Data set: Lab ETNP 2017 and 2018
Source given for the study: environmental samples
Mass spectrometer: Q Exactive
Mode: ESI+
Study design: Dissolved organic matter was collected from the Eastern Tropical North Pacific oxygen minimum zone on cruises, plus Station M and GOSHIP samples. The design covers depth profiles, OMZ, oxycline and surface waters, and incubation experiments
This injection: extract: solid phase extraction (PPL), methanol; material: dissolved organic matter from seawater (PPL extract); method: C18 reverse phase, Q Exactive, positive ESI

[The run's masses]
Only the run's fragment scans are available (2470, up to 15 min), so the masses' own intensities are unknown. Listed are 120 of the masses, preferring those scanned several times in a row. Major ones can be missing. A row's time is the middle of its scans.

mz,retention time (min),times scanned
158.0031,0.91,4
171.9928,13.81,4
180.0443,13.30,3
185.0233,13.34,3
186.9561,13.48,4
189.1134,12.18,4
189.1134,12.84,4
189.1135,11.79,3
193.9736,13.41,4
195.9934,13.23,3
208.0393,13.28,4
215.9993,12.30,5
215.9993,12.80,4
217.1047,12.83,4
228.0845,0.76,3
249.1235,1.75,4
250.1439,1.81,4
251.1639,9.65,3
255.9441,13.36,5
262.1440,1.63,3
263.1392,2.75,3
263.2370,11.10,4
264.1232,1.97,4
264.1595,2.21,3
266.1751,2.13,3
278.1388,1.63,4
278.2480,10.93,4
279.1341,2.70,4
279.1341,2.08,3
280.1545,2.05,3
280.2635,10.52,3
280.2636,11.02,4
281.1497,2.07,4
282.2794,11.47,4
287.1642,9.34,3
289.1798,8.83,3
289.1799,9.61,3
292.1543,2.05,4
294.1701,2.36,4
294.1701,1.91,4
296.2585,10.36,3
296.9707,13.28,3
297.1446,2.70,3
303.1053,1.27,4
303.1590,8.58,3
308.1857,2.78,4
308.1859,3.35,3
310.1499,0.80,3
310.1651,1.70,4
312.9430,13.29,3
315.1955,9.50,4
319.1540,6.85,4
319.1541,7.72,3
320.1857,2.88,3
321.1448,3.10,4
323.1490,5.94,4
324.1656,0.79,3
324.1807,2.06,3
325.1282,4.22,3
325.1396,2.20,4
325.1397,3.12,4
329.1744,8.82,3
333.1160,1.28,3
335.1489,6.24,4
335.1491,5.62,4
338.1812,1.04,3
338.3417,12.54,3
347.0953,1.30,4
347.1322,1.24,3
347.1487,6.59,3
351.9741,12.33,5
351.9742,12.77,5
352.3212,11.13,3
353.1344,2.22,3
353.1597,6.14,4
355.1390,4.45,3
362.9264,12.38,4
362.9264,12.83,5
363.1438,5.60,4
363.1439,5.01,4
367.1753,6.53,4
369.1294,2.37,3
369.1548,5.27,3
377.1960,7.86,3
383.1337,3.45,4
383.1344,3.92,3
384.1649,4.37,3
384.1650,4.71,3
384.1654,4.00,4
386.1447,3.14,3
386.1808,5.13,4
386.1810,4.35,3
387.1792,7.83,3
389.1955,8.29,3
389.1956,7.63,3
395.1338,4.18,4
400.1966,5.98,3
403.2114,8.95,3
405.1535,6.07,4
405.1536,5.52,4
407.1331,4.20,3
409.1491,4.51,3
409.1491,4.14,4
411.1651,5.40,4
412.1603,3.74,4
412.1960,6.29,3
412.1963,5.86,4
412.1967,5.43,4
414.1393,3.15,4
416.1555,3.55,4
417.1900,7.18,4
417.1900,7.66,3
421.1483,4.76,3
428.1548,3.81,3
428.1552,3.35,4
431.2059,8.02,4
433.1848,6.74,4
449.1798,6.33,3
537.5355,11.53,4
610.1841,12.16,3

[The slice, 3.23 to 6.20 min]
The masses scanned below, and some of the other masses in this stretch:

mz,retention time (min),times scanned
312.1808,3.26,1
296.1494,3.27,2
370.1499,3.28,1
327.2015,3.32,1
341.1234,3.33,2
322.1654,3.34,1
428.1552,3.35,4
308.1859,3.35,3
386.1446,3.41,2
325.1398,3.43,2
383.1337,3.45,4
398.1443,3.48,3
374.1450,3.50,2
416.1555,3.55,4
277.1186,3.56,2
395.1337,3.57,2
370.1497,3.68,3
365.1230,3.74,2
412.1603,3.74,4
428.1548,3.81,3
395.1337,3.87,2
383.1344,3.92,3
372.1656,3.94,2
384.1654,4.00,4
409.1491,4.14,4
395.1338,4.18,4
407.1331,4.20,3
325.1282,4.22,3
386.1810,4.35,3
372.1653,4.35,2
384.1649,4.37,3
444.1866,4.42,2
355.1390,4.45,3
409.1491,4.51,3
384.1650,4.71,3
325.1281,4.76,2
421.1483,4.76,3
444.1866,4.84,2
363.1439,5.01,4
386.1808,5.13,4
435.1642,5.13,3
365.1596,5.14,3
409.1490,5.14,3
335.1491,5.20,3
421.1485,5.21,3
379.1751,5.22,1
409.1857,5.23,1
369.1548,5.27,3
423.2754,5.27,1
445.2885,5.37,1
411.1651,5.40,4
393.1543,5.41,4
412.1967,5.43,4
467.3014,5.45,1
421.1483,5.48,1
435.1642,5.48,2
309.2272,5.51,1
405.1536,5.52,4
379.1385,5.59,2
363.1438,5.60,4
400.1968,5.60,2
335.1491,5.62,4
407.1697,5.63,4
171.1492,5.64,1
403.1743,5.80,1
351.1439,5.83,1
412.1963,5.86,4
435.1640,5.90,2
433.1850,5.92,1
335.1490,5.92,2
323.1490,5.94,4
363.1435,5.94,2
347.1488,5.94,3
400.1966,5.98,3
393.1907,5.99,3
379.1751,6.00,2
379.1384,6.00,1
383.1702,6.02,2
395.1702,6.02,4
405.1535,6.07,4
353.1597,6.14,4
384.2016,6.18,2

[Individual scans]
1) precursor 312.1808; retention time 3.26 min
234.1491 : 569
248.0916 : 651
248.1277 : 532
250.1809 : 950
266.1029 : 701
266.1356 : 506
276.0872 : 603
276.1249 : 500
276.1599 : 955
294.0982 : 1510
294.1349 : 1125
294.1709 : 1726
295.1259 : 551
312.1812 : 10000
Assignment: Tentative composition C16H26NO5+.
Peak formulas, by exact mass: 312.1812: C16H26NO5+ (precursor); 294.1709: C16H24NO4+ (loss of H2O); 276.1599: C16H22NO3+ (loss of 2 H2O); 250.1809: C15H24NO2+ (loss of CH2O3); 248.1277: C14H18NO3+; 234.1491: C14H20NO2+ (loss of C2H6O3)

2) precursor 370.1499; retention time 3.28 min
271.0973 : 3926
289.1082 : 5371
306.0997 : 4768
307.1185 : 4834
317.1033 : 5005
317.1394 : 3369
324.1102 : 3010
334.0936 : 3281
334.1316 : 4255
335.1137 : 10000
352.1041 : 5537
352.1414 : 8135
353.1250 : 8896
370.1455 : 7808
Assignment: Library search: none. Formula: undetermined. Mass differences fit H2O + NH3 to 335.1137.

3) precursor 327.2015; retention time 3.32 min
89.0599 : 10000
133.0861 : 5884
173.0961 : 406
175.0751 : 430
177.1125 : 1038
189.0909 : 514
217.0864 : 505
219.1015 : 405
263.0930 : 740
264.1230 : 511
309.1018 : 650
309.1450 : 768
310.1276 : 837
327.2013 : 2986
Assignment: Likely heptaethylene glycol, OCCOCCOCCOCCOCCOCCOCCO or a close isomer (C14H30O8, [M+H]+).
Possible structures for C14H30O8 [M+H]+ (probability): heptaethylene glycol, OCCOCCOCCOCCOCCOCCOCCO, p=0.14; not listed, p=0.86
Peak formulas, by exact mass: 327.2013: C14H31O8+ (precursor); 177.1125: C8H17O4+; 175.0751: C11H11O2+; 173.0961: C12H13O+; 133.0861: C6H13O3+; 89.0599: C4H9O2+

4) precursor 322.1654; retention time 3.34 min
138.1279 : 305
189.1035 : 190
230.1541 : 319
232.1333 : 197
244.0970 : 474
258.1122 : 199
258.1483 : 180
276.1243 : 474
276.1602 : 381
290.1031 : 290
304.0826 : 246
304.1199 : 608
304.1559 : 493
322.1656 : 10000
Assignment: Likely formula C17H23NO5 ([M+H]+, ion C17H24NO5+).
Peak formulas, by exact mass: 322.1656: C17H24NO5+ (precursor); 276.1602: C16H22NO3+ (loss of CH2O2); 258.1483: C16H20NO2+ (loss of CH2O2 + H2O); 258.1122: C15H16NO3+; 244.0970: C14H14NO3+; 232.1333: C14H18NO2+ (loss of C3H6O3); 230.1541: C15H20NO+ (loss of C2H4O4); 138.1279: C9H16N+

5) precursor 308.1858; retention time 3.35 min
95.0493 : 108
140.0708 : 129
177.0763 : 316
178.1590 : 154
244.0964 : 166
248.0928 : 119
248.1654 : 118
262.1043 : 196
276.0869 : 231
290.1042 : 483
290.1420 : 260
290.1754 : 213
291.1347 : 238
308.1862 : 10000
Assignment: The ion is C17H26NO4+. A better scan would help confirm this.

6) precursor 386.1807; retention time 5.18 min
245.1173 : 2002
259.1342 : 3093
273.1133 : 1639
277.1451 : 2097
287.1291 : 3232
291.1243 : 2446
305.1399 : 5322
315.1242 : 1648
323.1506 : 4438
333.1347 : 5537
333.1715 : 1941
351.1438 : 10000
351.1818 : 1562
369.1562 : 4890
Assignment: Likely formula C18H24O8 ([M+NH4]+, ion C18H28NO8+).

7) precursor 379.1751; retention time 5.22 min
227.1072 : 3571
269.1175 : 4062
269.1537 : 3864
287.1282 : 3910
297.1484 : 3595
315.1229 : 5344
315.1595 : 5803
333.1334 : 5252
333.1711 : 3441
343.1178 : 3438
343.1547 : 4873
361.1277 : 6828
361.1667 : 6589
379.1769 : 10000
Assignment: Likely formula C20H26O7 ([M+H]+, ion C20H27O7+).
Peak formulas, by exact mass: 379.1769: C20H27O7+ (precursor); 343.1547: C20H23O5+ (loss of 2 H2O); 333.1334: C18H21O6+ (loss of C2H6O); 315.1595: C19H23O4+ (loss of CH2O2 + H2O); 315.1229: C18H19O5+; 297.1484: C19H21O3+; 287.1282: C17H19O4+ (loss of C3H8O3); 269.1537: C18H21O2+; 269.1175: C17H17O3+; 227.1072: C15H15O2+

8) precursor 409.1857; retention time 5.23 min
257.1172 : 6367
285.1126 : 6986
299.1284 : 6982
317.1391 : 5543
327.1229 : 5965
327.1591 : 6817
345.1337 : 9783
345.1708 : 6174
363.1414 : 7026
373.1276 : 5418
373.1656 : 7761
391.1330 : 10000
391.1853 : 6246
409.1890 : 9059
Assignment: Likely formula C21H28O8 ([M+H]+, ion C21H29O8+).
Peak formulas, by exact mass: 409.1890: C21H29O8+ (precursor); 373.1656: C21H25O6+ (loss of 2 H2O); 345.1708: C20H25O5+ (loss of CH2O2 + H2O); 345.1337: C19H21O6+; 327.1591: C20H23O4+; 327.1229: C19H19O5+; 317.1391: C18H21O5+ (loss of C3H8O3); 299.1284: C18H19O4+; 257.1172: C16H17O3+

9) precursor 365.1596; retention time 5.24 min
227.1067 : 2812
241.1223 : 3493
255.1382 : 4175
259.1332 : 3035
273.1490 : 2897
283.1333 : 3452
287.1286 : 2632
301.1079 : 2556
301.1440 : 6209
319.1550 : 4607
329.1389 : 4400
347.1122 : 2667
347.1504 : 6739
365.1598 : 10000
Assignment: Likely formula C19H24O7 ([M+H]+, ion C19H25O7+).
Peak formulas, by exact mass: 365.1598: C19H25O7+ (precursor); 329.1389: C19H21O5+ (loss of 2 H2O); 319.1550: C18H23O5+ (loss of CH2O2); 301.1440: C18H21O4+ (loss of CH2O2 + H2O); 301.1079: C17H17O5+; 287.1286: C17H19O4+ (loss of C2H6O3); 283.1333: C18H19O3+; 273.1490: C17H21O3+ (loss of C2H4O4); 259.1332: C16H19O3+; 255.1382: C17H19O2+; 241.1223: C16H17O2+; 227.1067: C15H15O2+

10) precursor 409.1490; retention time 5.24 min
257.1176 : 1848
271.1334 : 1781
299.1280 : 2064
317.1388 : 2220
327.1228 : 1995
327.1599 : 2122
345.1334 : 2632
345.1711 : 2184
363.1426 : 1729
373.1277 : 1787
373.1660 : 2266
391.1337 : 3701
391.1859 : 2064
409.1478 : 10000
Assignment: The ion is C20H25O9+.
Peak formulas, by exact mass: 409.1478: C20H25O9+ (precursor); 373.1277: C20H21O7+ (loss of 2 H2O); 345.1334: C19H21O6+ (loss of CH2O2 + H2O); 327.1228: C19H19O5+; 317.1388: C18H21O5+ (loss of C2H4O4); 299.1280: C18H19O4+; 271.1334: C17H19O3+; 257.1176: C16H17O3+

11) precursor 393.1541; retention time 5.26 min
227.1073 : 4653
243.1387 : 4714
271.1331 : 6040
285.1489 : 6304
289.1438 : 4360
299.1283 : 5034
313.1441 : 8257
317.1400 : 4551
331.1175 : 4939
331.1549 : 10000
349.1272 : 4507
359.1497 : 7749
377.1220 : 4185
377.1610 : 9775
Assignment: Tentative composition C20H25O8+.
Peak formulas, by exact mass: 331.1549: C19H23O5+ (loss of CH2O3); 331.1175: C18H19O6+ (loss of C2H6O2); 313.1441: C19H21O4+ (loss of CH4O4); 299.1283: C18H19O4+ (loss of C2H6O4); 289.1438: C17H21O4+; 285.1489: C18H21O3+; 271.1331: C17H19O3+; 243.1387: C16H19O2+; 227.1073: C15H15O2+

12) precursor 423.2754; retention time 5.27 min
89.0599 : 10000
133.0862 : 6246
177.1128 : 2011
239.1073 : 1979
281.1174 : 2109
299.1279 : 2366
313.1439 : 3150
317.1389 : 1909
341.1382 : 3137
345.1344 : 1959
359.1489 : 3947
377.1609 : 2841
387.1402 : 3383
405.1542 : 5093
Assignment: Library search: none. Formula: undetermined. Fragments with one fitting formula: 133.0862 C6H13O3+, 89.0599 C4H9O2+.

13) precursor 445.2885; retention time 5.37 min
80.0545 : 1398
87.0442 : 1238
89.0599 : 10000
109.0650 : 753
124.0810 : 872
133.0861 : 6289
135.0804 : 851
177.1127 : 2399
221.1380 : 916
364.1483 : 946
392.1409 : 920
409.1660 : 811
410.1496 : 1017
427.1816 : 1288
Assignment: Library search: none. Formula: undetermined. Fragments with one fitting formula: 135.0804 C9H11O+, 133.0861 C6H13O3+, 109.0650 C7H9O+, 89.0599 C4H9O2+, 87.0442 C4H7O2+.

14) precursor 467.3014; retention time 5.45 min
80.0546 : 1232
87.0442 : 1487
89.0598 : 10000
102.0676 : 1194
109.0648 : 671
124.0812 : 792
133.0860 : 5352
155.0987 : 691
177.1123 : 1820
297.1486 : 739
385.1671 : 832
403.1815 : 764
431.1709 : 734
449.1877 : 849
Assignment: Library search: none. Tentative formulas, best first: C26H43O7+ 0.17. Fragments with one fitting formula: 133.0860 C6H13O3+, 109.0648 C7H9O+, 89.0598 C4H9O2+, 87.0442 C4H7O2+.

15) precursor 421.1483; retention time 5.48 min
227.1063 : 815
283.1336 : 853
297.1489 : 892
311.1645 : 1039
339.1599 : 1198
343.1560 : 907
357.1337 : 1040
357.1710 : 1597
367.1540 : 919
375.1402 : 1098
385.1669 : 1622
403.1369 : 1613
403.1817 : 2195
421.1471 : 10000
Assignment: Tentative composition C21H25O9+. A better scan would help confirm this.
Peak formulas, by exact mass: 421.1471: C21H25O9+ (precursor); 357.1337: C20H21O6+ (loss of CH2O2 + H2O); 297.1489: C19H21O3+; 283.1336: C18H19O3+; 227.1063: C15H15O2+

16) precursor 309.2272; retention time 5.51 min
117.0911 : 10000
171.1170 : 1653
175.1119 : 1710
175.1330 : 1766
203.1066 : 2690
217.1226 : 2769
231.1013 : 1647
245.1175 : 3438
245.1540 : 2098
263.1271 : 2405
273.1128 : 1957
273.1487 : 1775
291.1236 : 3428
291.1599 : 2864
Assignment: Likely formula C15H32O6 ([M+H]+, ion C15H33O6+). Much of the strong signal is not assigned to this ion.

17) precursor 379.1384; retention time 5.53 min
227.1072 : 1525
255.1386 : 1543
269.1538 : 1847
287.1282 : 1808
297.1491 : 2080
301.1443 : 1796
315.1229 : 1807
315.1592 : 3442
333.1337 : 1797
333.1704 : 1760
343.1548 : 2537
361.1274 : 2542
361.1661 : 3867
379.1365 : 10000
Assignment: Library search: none. Formula: undetermined. Mass differences fit H2O to 361.1274, CH2O2 to 333.1337, CH2O2 + H2O to 315.1229.

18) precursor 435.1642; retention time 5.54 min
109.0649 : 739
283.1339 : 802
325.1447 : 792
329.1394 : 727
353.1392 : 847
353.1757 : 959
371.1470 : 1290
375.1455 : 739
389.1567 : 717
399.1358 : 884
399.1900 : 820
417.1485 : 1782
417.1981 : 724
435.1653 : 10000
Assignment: Tentative composition C22H27O9+.
Peak formulas, by exact mass: 435.1653: C22H27O9+ (precursor); 353.1392: C21H21O5+; 329.1394: C19H21O5+; 325.1447: C20H21O4+; 283.1339: C18H19O3+; 109.0649: C7H9O+

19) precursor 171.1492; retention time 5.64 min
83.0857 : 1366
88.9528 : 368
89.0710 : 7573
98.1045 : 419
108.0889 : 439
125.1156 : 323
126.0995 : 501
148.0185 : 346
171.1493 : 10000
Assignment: Likely formula C9H18N2O ([M+H]+, ion C9H19N2O+).
Possible structures for C9H18N2O [M+H]+ (probability): 2-amino-N-cyclohexylpropanamide, CC(N)C(=O)NC1CCCCC1, p=0.08; 2-(methylamino)-N-(1-methylcyclopentyl)acetamide, CNCC(=O)NC1(C)CCCC1, p=0.04; 1-Cyclohexyl-3-ethylurea, CCNC(=O)NC1CCCCC1, p=0.04; not listed, p=0.84
Peak formulas, by exact mass: 171.1493: C9H19N2O+ (precursor); 89.0710: C3H9N2O+ (loss of C6H10); 83.0857: C6H11+ (loss of C3H8N2O)

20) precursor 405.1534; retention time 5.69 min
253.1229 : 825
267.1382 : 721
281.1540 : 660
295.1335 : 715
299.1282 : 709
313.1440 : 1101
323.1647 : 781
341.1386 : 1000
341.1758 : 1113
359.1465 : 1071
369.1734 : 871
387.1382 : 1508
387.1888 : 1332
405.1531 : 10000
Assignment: Reads as calcium adduct ion (CaC15H29N2O8+).

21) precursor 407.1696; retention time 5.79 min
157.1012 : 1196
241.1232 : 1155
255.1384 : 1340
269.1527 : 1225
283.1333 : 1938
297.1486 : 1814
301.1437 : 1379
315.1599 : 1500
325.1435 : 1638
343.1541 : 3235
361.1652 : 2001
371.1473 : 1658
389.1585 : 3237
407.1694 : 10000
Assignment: Likely formula C21H26O8 ([M+H]+, ion C21H27O8+).
Peak formulas, by exact mass: 407.1694: C21H27O8+ (precursor); 361.1652: C20H25O6+ (loss of CH2O2); 343.1541: C20H23O5+ (loss of CH2O2 + H2O); 325.1435: C20H21O4+; 315.1599: C19H23O4+ (loss of C2H4O4); 301.1437: C18H21O4+; 297.1486: C19H21O3+; 283.1333: C18H19O3+; 255.1384: C17H19O2+; 241.1232: C16H17O2+; 157.1012: C12H13+

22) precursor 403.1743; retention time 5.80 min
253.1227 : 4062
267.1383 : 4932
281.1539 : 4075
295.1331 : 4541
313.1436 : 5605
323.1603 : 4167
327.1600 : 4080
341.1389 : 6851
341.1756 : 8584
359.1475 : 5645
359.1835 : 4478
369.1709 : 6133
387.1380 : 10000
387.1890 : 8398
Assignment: The ion is C22H27O7+. A better scan would help confirm this.
Peak formulas, by exact mass: 341.1756: C21H25O4+ (loss of CH2O3); 341.1389: C20H21O5+ (loss of C2H6O2); 327.1600: C20H23O4+ (loss of C2H4O3); 313.1436: C19H21O4+ (loss of C3H6O3); 295.1331: C19H19O3+; 281.1539: C19H21O2+; 267.1383: C18H19O2+; 253.1227: C17H17O2+

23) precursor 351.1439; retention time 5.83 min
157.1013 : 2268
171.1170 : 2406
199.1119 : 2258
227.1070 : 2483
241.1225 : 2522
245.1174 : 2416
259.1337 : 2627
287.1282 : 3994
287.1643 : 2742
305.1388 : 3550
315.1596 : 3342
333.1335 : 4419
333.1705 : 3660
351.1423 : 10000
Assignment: Likely formula C18H22O7 ([M+H]+, ion C18H23O7+).
Peak formulas, by exact mass: 351.1423: C18H23O7+ (precursor); 333.1335: C18H21O6+ (loss of H2O); 305.1388: C17H21O5+ (loss of CH2O2); 287.1282: C17H19O4+ (loss of CH2O2 + H2O); 259.1337: C16H19O3+ (loss of C2H4O4); 245.1174: C15H17O3+; 241.1225: C16H17O2+; 227.1070: C15H15O2+; 199.1119: C14H15O+; 171.1170: C13H15+; 157.1013: C12H13+

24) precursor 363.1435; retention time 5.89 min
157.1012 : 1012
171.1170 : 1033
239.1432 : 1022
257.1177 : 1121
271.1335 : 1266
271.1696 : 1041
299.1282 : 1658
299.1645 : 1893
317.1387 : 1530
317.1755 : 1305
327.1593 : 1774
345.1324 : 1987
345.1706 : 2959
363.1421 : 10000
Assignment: Likely formula C19H22O7 ([M+H]+, ion C19H23O7+).
Peak formulas, by exact mass: 363.1421: C19H23O7+ (precursor); 317.1387: C18H21O5+ (loss of CH2O2); 299.1282: C18H19O4+ (loss of CH2O2 + H2O); 271.1335: C17H19O3+ (loss of C2H4O4); 257.1177: C16H17O3+; 239.1432: C17H19O+; 171.1170: C13H15+; 157.1012: C12H13+

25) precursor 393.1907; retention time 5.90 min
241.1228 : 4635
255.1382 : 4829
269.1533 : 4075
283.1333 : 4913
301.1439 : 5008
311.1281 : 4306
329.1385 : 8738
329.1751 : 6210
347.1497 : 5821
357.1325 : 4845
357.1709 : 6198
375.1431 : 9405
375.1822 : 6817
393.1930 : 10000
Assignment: Likely formula C21H28O7 ([M+H]+, ion C21H29O7+).
Peak formulas, by exact mass: 393.1930: C21H29O7+ (precursor); 357.1709: C21H25O5+ (loss of 2 H2O); 347.1497: C19H23O6+ (loss of C2H6O); 329.1751: C20H25O4+ (loss of CH2O2 + H2O); 329.1385: C19H21O5+; 311.1281: C19H19O4+; 301.1439: C18H21O4+ (loss of C3H8O3); 283.1333: C18H19O3+; 269.1533: C18H21O2+; 255.1382: C17H19O2+; 241.1228: C16H17O2+

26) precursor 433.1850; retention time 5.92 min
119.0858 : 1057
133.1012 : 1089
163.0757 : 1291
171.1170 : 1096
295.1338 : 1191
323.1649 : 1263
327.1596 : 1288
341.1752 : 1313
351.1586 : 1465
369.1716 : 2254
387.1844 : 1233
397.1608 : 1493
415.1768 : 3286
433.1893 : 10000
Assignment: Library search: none. Formula: undetermined. Fragments with one fitting formula: 171.1170 C13H15+, 133.1012 C10H13+, 119.0858 C9H11+.

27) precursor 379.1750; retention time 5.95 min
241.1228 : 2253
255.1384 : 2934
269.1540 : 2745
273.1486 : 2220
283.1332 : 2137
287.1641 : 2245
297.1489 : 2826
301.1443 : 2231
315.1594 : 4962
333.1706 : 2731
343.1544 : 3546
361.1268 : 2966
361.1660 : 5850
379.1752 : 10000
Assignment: Likely formula C20H26O7 ([M+H]+, ion C20H27O7+).
Peak formulas, by exact mass: 379.1752: C20H27O7+ (precursor); 343.1544: C20H23O5+ (loss of 2 H2O); 333.1706: C19H25O5+ (loss of CH2O2); 315.1594: C19H23O4+ (loss of CH2O2 + H2O); 301.1443: C18H21O4+ (loss of C2H6O3); 297.1489: C19H21O3+; 287.1641: C18H23O3+ (loss of C2H4O4); 283.1332: C18H19O3+; 273.1486: C17H21O3+; 269.1540: C18H21O2+; 255.1384: C17H19O2+; 241.1228: C16H17O2+

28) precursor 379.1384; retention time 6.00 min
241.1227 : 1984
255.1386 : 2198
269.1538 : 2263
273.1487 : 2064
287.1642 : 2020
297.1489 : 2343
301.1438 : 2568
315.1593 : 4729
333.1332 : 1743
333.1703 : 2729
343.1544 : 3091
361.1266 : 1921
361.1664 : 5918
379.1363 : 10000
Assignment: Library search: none. Formula: undetermined. Mass differences fit CH2O2 to 333.1332.

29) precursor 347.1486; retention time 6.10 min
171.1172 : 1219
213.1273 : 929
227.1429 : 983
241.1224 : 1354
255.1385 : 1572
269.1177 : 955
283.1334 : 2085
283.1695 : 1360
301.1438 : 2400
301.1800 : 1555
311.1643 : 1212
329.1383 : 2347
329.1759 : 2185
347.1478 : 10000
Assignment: Likely formula C19H22O6 ([M+H]+, ion C19H23O6+).
Possible structures for C19H22O6 [M+H]+ (probability): Gibberellic acid, C=C1CC23CC1(O)CCC2C12C=CC(O)C(C)(C(=O)O1)C2C3C(=O)O, p=0.09; Ponalactone A, CC(C)C1OC(=O)C=C2C1=CC1OC(=O)C3(C)C(O)C4OC4C2(C)C13, p=0.06; not listed, p=0.85
Peak formulas, by exact mass: 347.1478: C19H23O6+ (precursor); 329.1383: C19H21O5+ (loss of H2O); 301.1438: C18H21O4+ (loss of CH2O2); 283.1334: C18H19O3+ (loss of CH2O2 + H2O); 269.1177: C17H17O3+ (loss of C2H6O3); 255.1385: C17H19O2+ (loss of C2H4O4); 241.1224: C16H17O2+; 227.1429: C16H19O+; 213.1273: C15H17O+; 171.1172: C13H15+

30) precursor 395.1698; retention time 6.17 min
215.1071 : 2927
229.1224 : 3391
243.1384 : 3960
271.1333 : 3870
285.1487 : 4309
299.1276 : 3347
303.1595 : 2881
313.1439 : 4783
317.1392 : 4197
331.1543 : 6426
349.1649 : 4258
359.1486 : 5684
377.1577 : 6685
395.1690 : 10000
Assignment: Likely formula C20H26O8 ([M+H]+, ion C20H27O8+).
Peak formulas, by exact mass: 395.1690: C20H27O8+ (precursor); 359.1486: C20H23O6+ (loss of 2 H2O); 349.1649: C19H25O6+ (loss of CH2O2); 331.1543: C19H23O5+ (loss of CH2O2 + H2O); 317.1392: C18H21O5+ (loss of C2H6O3); 313.1439: C19H21O4+; 303.1595: C18H23O4+ (loss of C2H4O4); 299.1276: C18H19O4+; 285.1487: C18H21O3+; 271.1333: C17H19O3+; 243.1384: C16H19O2+; 229.1224: C15H17O2+; 215.1071: C14H15O2+

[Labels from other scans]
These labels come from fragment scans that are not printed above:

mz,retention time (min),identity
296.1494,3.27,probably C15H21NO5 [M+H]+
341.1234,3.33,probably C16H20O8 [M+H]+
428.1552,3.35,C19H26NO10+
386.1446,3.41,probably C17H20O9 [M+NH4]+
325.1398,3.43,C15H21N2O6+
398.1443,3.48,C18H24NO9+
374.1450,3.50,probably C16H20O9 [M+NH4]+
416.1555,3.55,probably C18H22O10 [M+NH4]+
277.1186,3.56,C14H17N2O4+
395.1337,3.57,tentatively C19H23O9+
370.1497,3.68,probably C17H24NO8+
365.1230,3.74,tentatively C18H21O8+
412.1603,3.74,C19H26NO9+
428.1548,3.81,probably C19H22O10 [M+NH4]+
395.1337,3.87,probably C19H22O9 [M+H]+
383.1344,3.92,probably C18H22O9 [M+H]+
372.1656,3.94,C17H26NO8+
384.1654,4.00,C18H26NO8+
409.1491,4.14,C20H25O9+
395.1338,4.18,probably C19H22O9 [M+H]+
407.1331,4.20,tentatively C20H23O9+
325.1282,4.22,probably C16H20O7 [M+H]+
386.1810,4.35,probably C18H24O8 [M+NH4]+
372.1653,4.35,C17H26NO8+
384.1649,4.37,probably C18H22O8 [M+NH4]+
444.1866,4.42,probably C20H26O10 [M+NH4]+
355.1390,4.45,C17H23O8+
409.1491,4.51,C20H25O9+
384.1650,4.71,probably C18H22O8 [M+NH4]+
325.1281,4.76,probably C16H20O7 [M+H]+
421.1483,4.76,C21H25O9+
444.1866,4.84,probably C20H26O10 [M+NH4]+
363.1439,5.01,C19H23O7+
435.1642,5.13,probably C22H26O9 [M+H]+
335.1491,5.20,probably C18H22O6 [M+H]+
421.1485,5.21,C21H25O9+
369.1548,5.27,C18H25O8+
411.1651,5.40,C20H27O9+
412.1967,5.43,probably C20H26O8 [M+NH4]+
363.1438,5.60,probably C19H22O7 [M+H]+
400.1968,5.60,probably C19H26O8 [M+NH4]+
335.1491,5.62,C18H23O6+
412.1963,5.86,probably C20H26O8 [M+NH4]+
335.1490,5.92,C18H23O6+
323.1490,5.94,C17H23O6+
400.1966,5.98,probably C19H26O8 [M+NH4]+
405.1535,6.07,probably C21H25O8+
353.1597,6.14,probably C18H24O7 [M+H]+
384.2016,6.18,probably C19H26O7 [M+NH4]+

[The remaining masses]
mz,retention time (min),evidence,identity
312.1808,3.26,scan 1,tentatively C16H26NO5+
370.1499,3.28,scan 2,unassigned
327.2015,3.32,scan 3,"likely heptaethylene glycol or an isomer, C14H30O8 [M+H]+, usually a lab contaminant"
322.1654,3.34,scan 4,probably C17H23NO5 [M+H]+
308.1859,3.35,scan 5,probably C17H26NO4+
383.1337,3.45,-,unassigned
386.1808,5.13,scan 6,probably C18H24O8 [M+NH4]+
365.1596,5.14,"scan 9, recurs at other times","probably C19H24O7 [M+H]+ (perhaps background, or a peak's tail)"
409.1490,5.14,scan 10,C20H25O9+
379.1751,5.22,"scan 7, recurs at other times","probably C20H26O7 [M+H]+ (perhaps background, or a peak's tail)"
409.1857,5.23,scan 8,probably C21H28O8 [M+H]+
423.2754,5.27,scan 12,unassigned
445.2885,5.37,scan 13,unassigned
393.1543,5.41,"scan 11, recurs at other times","tentatively C20H25O8+ (perhaps background, or a peak's tail)"
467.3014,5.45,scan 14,unassigned
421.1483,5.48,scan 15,tentatively C21H25O9+
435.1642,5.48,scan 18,tentatively C22H27O9+
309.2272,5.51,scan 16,probably C15H32O6 [M+H]+ (the spectrum may be mixed)
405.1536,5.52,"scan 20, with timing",probably [M+Na]+ of the molecule that gives 400.1968 (C19H26O8)
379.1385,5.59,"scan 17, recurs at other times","unassigned (perhaps background, or a peak's tail)"
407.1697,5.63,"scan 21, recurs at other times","probably C21H26O8 [M+H]+ (perhaps background, or a peak's tail)"
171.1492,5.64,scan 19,probably C9H18N2O [M+H]+
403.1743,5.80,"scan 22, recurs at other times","probably C22H27O7+ (perhaps background, or a peak's tail)"
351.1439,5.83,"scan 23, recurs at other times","probably C18H22O7 [M+H]+ (perhaps background, or a peak's tail)"
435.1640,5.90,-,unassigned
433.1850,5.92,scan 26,unassigned
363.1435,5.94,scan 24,probably C19H22O7 [M+H]+
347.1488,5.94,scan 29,probably C19H22O6 [M+H]+
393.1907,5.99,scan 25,probably C21H28O7 [M+H]+
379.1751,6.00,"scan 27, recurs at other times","probably C20H26O7 [M+H]+ (perhaps background, or a peak's tail)"
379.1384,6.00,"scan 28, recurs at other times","unassigned (perhaps background, or a peak's tail)"
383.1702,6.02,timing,probably [M+H]+ of the molecule that gives 400.1966 (C19H26O8)
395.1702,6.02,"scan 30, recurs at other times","probably C20H26O8 [M+H]+ (perhaps background, or a peak's tail)"

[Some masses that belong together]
- At 5.60 min, 2 masses probably come from one molecule, C19H26O8: 400.1968 [M+NH4]+ and 405.1536 [M+Na]+.
- At 5.98 min, 2 masses probably come from one molecule, C19H26O8: 400.1966 [M+NH4]+ and 383.1702 [M+H]+.